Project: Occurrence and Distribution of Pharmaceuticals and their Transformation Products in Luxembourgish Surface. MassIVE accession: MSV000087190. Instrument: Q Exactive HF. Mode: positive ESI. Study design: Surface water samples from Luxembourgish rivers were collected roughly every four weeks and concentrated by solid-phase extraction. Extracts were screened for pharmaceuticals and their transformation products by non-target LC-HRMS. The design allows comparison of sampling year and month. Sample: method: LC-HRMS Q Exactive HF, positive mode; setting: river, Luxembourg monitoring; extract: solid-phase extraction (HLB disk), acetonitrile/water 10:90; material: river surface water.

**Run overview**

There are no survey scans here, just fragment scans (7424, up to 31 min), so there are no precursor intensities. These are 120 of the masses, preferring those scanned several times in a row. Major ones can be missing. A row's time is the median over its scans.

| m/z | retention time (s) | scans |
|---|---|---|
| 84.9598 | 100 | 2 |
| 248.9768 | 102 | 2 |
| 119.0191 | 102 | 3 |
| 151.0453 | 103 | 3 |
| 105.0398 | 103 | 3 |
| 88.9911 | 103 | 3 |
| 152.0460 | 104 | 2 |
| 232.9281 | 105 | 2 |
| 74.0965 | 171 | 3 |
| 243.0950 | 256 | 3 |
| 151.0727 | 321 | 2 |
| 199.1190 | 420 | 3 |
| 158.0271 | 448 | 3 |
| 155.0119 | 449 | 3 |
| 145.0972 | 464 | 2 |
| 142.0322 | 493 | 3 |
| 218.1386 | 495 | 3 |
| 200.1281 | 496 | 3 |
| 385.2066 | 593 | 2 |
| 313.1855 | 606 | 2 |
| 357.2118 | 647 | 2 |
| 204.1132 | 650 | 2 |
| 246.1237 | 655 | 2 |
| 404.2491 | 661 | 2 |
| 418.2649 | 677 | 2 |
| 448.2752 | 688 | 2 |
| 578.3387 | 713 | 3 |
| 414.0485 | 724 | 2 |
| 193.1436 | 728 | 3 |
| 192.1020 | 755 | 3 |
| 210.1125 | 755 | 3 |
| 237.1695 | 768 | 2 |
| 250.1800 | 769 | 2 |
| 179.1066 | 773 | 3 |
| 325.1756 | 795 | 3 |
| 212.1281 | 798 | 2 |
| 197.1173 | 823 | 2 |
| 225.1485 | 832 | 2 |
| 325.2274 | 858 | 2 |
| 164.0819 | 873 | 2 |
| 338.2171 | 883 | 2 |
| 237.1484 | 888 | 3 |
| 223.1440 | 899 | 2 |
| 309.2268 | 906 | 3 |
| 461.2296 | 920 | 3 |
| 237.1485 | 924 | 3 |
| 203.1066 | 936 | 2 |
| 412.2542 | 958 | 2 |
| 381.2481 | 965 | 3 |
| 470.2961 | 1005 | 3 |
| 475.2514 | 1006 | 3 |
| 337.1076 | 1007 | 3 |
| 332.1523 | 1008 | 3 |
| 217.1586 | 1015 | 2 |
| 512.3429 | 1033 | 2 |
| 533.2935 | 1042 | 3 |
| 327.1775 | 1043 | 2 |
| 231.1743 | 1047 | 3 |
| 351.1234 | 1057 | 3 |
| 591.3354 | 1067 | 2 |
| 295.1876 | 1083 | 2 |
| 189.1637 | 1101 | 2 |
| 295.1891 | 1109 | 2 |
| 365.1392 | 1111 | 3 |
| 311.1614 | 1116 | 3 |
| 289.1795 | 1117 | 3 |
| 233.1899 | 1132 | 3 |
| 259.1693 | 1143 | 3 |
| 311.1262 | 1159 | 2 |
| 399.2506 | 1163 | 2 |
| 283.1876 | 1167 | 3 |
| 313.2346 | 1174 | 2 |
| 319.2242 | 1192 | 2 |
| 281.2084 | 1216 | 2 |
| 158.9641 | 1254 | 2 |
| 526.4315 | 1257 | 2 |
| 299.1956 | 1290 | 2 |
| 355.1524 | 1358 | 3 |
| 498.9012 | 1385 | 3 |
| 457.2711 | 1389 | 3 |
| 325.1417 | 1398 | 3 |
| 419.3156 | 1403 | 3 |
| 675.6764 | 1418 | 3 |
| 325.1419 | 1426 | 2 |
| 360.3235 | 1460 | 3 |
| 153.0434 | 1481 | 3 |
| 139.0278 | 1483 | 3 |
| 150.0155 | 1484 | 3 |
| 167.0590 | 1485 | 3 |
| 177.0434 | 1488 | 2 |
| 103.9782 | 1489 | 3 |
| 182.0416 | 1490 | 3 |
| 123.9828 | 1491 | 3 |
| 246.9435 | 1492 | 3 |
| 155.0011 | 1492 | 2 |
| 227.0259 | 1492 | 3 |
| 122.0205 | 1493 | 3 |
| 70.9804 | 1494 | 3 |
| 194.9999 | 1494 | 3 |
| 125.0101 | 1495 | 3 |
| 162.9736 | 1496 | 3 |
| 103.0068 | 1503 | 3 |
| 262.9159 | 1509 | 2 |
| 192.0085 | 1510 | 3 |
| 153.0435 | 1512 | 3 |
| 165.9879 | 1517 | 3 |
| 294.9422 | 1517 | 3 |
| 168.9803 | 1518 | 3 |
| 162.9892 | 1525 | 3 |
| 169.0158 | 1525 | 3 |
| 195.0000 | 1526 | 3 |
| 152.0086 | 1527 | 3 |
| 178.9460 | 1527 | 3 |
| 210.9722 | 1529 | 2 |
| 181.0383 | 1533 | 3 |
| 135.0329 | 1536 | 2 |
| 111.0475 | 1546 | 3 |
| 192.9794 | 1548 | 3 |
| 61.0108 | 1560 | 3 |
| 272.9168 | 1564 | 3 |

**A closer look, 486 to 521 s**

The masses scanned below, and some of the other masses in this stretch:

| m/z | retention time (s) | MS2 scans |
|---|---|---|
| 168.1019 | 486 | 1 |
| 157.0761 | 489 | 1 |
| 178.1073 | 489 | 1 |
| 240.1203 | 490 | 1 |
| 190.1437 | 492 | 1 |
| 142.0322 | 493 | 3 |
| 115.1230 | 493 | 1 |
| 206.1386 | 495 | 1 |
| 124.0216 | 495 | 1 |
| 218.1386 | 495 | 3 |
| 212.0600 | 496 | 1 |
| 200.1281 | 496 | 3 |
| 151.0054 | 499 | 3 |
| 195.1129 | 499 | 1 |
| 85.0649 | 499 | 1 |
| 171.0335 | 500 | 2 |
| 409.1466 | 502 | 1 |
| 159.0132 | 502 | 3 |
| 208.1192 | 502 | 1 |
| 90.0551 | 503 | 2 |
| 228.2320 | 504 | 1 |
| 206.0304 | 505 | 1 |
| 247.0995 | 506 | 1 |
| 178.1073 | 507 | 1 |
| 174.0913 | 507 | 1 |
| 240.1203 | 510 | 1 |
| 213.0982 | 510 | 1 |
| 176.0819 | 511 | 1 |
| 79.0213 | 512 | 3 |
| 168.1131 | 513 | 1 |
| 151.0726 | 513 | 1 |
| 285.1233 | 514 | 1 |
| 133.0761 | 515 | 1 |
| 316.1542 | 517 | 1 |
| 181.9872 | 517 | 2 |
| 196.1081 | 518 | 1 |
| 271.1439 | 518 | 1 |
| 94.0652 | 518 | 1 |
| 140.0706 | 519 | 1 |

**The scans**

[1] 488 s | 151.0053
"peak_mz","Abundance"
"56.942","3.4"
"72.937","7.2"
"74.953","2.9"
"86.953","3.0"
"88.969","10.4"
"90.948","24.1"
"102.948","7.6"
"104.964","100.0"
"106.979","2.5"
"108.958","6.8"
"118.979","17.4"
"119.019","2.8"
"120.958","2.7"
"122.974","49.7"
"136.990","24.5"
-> Reads as inorganic or metal-containing ion.

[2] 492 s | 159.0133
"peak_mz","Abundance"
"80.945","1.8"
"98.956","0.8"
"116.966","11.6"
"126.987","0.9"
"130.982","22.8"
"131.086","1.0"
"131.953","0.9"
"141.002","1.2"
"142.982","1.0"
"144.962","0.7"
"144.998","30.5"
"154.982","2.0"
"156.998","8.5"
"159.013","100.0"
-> Mass differences fit C2H4 to 130.982, C3H6 to 116.966. No formula scored well. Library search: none.

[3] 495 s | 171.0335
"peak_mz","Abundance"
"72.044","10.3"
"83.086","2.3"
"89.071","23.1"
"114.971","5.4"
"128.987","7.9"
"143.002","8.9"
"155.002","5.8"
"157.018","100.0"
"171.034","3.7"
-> Reads as calcium adduct ion (CaC7H10NNa+).

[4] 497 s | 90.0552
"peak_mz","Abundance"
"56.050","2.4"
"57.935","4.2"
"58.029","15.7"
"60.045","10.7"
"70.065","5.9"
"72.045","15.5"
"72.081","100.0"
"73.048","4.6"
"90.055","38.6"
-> C3H8NO2+; most likely C3H7NO2 as [M+H]+. No structure assigned.

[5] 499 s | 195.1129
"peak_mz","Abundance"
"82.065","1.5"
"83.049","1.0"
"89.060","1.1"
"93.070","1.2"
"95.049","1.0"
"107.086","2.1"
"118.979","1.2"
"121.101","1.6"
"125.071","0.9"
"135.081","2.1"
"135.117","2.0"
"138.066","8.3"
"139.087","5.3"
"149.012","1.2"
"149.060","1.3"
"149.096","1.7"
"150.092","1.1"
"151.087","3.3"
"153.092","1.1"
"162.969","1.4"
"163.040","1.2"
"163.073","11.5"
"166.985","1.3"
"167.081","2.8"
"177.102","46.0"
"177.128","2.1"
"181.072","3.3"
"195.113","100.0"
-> Composition C10H15N2O2+; not identified further.
Peak assignments:
  107.086: C8H11+ loss of C2H4N2O2
  135.081: C9H11O+ loss of CH4N2O
  139.087: C7H11N2O+ loss of C3H4O
  151.087: C8H11N2O+ loss of C2H4O
  167.081: C8H11N2O2+ loss of C2H4
  177.102: C10H13N2O+ loss of H2O
  195.113: precursor

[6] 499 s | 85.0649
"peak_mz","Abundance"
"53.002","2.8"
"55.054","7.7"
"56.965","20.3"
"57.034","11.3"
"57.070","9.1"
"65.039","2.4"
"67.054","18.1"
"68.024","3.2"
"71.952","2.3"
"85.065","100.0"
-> C5H9O+; most likely C5H8O as [M+H]+. No structure assigned.
Candidates for C5H8O [M+H]+, with the chance of each:
  19% Ethyl vinyl ketone, C=CC(=O)CC
  4% 4-pentenal, C=CCCC=O
  4% pent-3-en-2-one, CC=CC(C)=O
  73% other
Peak assignments:
  55.054: C4H7+ loss of CH2O
  57.034: C3H5O+ loss of C2H4
  57.070: C4H9+ loss of CO
  67.054: C5H7+ loss of H2O
  85.065: precursor

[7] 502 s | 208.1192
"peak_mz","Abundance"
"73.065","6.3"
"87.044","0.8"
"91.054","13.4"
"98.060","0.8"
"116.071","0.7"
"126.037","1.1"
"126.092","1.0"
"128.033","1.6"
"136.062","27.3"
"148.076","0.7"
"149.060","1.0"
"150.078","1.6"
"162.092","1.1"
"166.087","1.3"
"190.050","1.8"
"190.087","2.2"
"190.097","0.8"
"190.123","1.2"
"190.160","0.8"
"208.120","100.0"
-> Ion formula probably C9H14N5O+.
Peak assignments:
  73.065: C4H9O+ loss of C5H5N5
  136.062: C5H6N5+ loss of C4H8O
  150.078: C6H8N5+ loss of C3H6O
  208.120: precursor

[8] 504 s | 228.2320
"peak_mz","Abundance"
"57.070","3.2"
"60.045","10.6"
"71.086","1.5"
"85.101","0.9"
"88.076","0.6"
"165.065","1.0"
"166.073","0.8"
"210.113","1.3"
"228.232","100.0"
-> C14H30NO+; most likely C14H29NO as [M+H]+. No structure assigned.
Candidates for C14H29NO [M+H]+, with the chance of each:
  29% N-dodecylacetamide, CCCCCCCCCCCCNC(C)=O
  71% other
Peak assignments:
  57.070: C4H9+ loss of C10H21NO
  60.045: C2H6NO+ loss of C12H24
  71.086: C5H11+ loss of C9H19NO
  85.101: C6H13+ loss of C8H17NO
  88.076: C4H10NO+ loss of C10H20
  228.232: precursor

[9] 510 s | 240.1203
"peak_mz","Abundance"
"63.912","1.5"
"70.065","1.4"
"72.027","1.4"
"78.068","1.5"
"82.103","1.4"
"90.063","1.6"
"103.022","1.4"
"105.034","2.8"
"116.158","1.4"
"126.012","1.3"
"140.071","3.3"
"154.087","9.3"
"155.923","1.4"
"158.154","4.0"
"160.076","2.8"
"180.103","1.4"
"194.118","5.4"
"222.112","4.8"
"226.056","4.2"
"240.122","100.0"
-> Composition C10H19NNaO4+; not identified further. This ion alone may not settle the call.

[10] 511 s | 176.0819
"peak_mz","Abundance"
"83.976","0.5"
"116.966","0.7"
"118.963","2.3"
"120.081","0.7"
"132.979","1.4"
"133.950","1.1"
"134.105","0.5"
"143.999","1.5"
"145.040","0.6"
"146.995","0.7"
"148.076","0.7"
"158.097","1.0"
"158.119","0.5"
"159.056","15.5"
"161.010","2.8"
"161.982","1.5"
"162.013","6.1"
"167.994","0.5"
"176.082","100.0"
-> C9H10N3O+; most likely C9H9N3O as [M+H]+. No structure assigned. Class: Diazanaphthalenes.
Candidates for C9H9N3O [M+H]+, with the chance of each:
  9% 2-amino-3-methylquinazolin-4-one, Cn1c(N)nc2ccccc2c1=O
  3% Cn1c(N)c2ccccc2nc1=O (in silico)
  88% other
Peak assignments:
  120.081: C8H10N+ loss of CN2O
  159.056: C9H7N2O+ loss of NH3
  176.082: precursor

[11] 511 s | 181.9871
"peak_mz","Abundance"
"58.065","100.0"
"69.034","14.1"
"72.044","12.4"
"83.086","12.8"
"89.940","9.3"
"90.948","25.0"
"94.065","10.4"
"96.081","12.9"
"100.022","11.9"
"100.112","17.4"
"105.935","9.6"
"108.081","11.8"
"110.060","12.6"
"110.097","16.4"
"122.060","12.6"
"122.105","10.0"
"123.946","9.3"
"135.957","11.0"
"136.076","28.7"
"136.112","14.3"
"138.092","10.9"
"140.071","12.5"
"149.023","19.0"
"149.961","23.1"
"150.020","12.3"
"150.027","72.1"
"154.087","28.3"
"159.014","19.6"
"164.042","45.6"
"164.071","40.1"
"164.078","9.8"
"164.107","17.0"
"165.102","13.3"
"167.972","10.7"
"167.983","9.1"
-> Reads as iron adduct ion (FeC3H10O5+). This scan alone may not settle the call.

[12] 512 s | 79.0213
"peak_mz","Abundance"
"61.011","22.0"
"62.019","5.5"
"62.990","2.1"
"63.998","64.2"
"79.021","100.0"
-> Dimethyl sulfoxide, C[S+](C)[O-]; C2H6OS, [M+H]+. No standard was run.
Candidates for C2H6OS [M+H]+, with the chance of each:
  90% Dimethyl sulfoxide, C[S+](C)[O-]
  10% other
Peak assignments:
  61.011: C2H5S+ loss of H2O
  79.021: precursor

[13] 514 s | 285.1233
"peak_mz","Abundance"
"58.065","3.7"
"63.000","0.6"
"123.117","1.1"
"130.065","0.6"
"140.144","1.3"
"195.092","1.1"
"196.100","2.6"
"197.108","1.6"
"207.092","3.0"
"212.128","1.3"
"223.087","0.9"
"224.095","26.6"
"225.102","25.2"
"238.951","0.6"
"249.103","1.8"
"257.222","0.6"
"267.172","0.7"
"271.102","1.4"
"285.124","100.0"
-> C16H17N2O3+; most likely C16H16N2O3 as [M+H]+. No structure assigned.
Candidates for C16H16N2O3 [M+H]+, with the chance of each:
  46% 5-(9H-pyrido[3,4-b]indol-1-yl)pent-4-ene-1,2,3-triol, OCC(O)C(O)C=Cc1nccc2c1[nH]c1ccccc12
  54% other
Peak assignments:
  58.065: C3H8N+
  195.092: C13H11N2+ loss of C3H6O3
  197.108: C13H13N2+ loss of C3H4O3
  207.092: C14H11N2+ loss of C2H6O3
  224.095: C14H12N2O+•
  225.102: C14H13N2O+ loss of C2H4O2
  249.103: C16H13N2O+ loss of 2 H2O
  285.124: precursor

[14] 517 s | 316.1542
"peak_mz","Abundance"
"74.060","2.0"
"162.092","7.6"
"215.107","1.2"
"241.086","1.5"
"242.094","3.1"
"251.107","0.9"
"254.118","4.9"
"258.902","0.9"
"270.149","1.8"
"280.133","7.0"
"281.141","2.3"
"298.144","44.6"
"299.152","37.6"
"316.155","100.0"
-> C18H22NO4+; most likely C18H21NO4 as [M+H]+. No structure assigned.
Candidates for C18H21NO4 [M+H]+, with the chance of each:
  27% Codeine-N-oxide, COc1ccc2c3c1OC1C(O)C=CC4C(C2)[N+](C)([O-])CCC341
  17% Cc1ccc2c3c1OC1C(=O)CCC4(O)C(C2)[N+](C)([O-])CCC314
  56% other
Peak assignments:
  74.060: C3H8NO+
  162.092: C10H12NO+ loss of C8H10O3
  254.118: C16H16NO2+ loss of C2H6O2
  270.149: C17H20NO2+ loss of CH2O2
  280.133: C18H18NO2+ loss of 2 H2O
  298.144: C18H20NO3+ loss of H2O
  299.152: C18H21NO3+•
  316.155: precursor

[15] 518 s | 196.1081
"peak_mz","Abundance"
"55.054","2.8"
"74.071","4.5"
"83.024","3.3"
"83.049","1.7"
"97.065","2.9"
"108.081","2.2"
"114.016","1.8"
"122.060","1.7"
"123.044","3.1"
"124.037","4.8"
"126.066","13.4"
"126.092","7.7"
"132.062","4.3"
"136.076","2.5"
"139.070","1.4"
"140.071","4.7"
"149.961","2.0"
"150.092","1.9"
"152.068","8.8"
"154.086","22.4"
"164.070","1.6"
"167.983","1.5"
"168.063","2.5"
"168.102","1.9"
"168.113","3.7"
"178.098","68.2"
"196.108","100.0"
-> Composition C9H14N3O2+; not identified further.
Peak assignments:
  55.054: C4H7+ loss of C5H7N3O2
  83.024: C3H3N2O+ loss of C6H11NO
  97.065: C6H9O+ loss of C3H5N3O
  123.044: C7H7O2+ loss of C2H7N3
  126.066: C5H8N3O+ loss of C4H6O
  126.092: C7H12NO+ loss of C2H2N2O
  140.071: C7H10NO2+ loss of C2H4N2
  154.086: C8H12NO2+ loss of CH2N2
  168.113: C8H14N3O+ loss of CO
  178.098: C9H12N3O+ loss of H2O
  196.108: precursor

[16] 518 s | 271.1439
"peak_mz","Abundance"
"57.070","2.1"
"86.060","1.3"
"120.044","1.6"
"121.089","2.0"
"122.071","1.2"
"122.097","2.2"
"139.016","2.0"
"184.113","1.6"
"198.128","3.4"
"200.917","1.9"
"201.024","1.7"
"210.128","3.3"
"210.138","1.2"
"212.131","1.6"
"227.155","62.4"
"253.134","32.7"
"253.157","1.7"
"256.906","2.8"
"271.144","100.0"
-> C16H19N2O2+; most likely C16H18N2O2 as [M+H]+. No structure assigned.
Peak assignments:
  198.128: C14H16N+ loss of C2H3NO2
  210.128: C15H16N+ loss of CH3NO2
  227.155: C15H19N2+ loss of CO2
  253.134: C16H17N2O+ loss of H2O
  271.144: precursor

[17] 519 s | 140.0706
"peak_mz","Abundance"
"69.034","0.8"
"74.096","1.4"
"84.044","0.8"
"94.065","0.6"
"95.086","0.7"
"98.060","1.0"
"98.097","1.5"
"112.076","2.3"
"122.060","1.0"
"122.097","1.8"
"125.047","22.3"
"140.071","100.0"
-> Composition C7H10NO2+; not identified further.
Peak assignments:
  98.060: C5H8NO+ loss of C2H2O
  112.076: C6H10NO+ loss of CO
  122.060: C7H8NO+ loss of H2O
  125.047: C6H7NO2+•
  140.071: precursor

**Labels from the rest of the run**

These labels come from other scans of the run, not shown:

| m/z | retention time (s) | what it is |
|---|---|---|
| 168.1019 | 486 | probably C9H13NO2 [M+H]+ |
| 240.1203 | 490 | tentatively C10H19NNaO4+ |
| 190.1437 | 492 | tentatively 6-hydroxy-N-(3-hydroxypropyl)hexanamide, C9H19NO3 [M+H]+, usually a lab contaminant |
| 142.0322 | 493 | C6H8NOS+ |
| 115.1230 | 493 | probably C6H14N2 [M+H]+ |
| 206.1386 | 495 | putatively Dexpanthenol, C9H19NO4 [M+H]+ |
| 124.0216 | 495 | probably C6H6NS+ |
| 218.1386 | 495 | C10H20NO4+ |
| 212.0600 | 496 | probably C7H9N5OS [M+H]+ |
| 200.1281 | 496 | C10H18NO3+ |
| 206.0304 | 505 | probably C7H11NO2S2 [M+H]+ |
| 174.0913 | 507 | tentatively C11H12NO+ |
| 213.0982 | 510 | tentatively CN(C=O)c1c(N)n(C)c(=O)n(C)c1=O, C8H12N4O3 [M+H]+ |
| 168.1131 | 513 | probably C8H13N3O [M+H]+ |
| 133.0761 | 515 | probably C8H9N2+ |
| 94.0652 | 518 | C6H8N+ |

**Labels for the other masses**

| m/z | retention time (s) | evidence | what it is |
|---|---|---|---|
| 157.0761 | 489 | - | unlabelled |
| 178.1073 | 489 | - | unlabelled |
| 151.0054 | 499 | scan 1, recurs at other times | probably an inorganic or metal-containing ion (perhaps background, or a peak's tail) |
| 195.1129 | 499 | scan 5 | C10H15N2O2+ |
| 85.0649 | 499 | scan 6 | probably C5H8O [M+H]+ |
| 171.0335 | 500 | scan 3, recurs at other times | probably a calcium adduct ion (perhaps background, or a peak's tail) |
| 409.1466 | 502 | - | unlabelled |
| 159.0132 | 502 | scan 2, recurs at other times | unlabelled (perhaps background, or a peak's tail) |
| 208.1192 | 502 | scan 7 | tentatively C9H14N5O+ |
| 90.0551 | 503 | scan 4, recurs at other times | probably C3H7NO2 [M+H]+ (perhaps background, or a peak's tail) |
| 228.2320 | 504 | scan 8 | probably C14H29NO [M+H]+ |
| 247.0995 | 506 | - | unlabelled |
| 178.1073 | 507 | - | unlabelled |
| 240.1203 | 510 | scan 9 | probably C10H19NNaO4+ |
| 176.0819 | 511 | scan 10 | probably C9H9N3O [M+H]+ |
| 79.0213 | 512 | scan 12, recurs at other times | Dimethyl sulfoxide, C2H6OS [M+H]+, usually a lab contaminant (perhaps background, or a peak's tail) |
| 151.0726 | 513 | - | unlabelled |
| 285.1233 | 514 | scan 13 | probably C16H16N2O3 [M+H]+ |
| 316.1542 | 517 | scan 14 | probably C18H21NO4 [M+H]+ |
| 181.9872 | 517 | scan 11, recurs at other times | probably an iron adduct ion (perhaps background, or a peak's tail) |
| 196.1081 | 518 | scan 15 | C9H14N3O2+ |
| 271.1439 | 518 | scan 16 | probably C16H18N2O2 [M+H]+ |
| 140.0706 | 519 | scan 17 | C7H10NO2+ |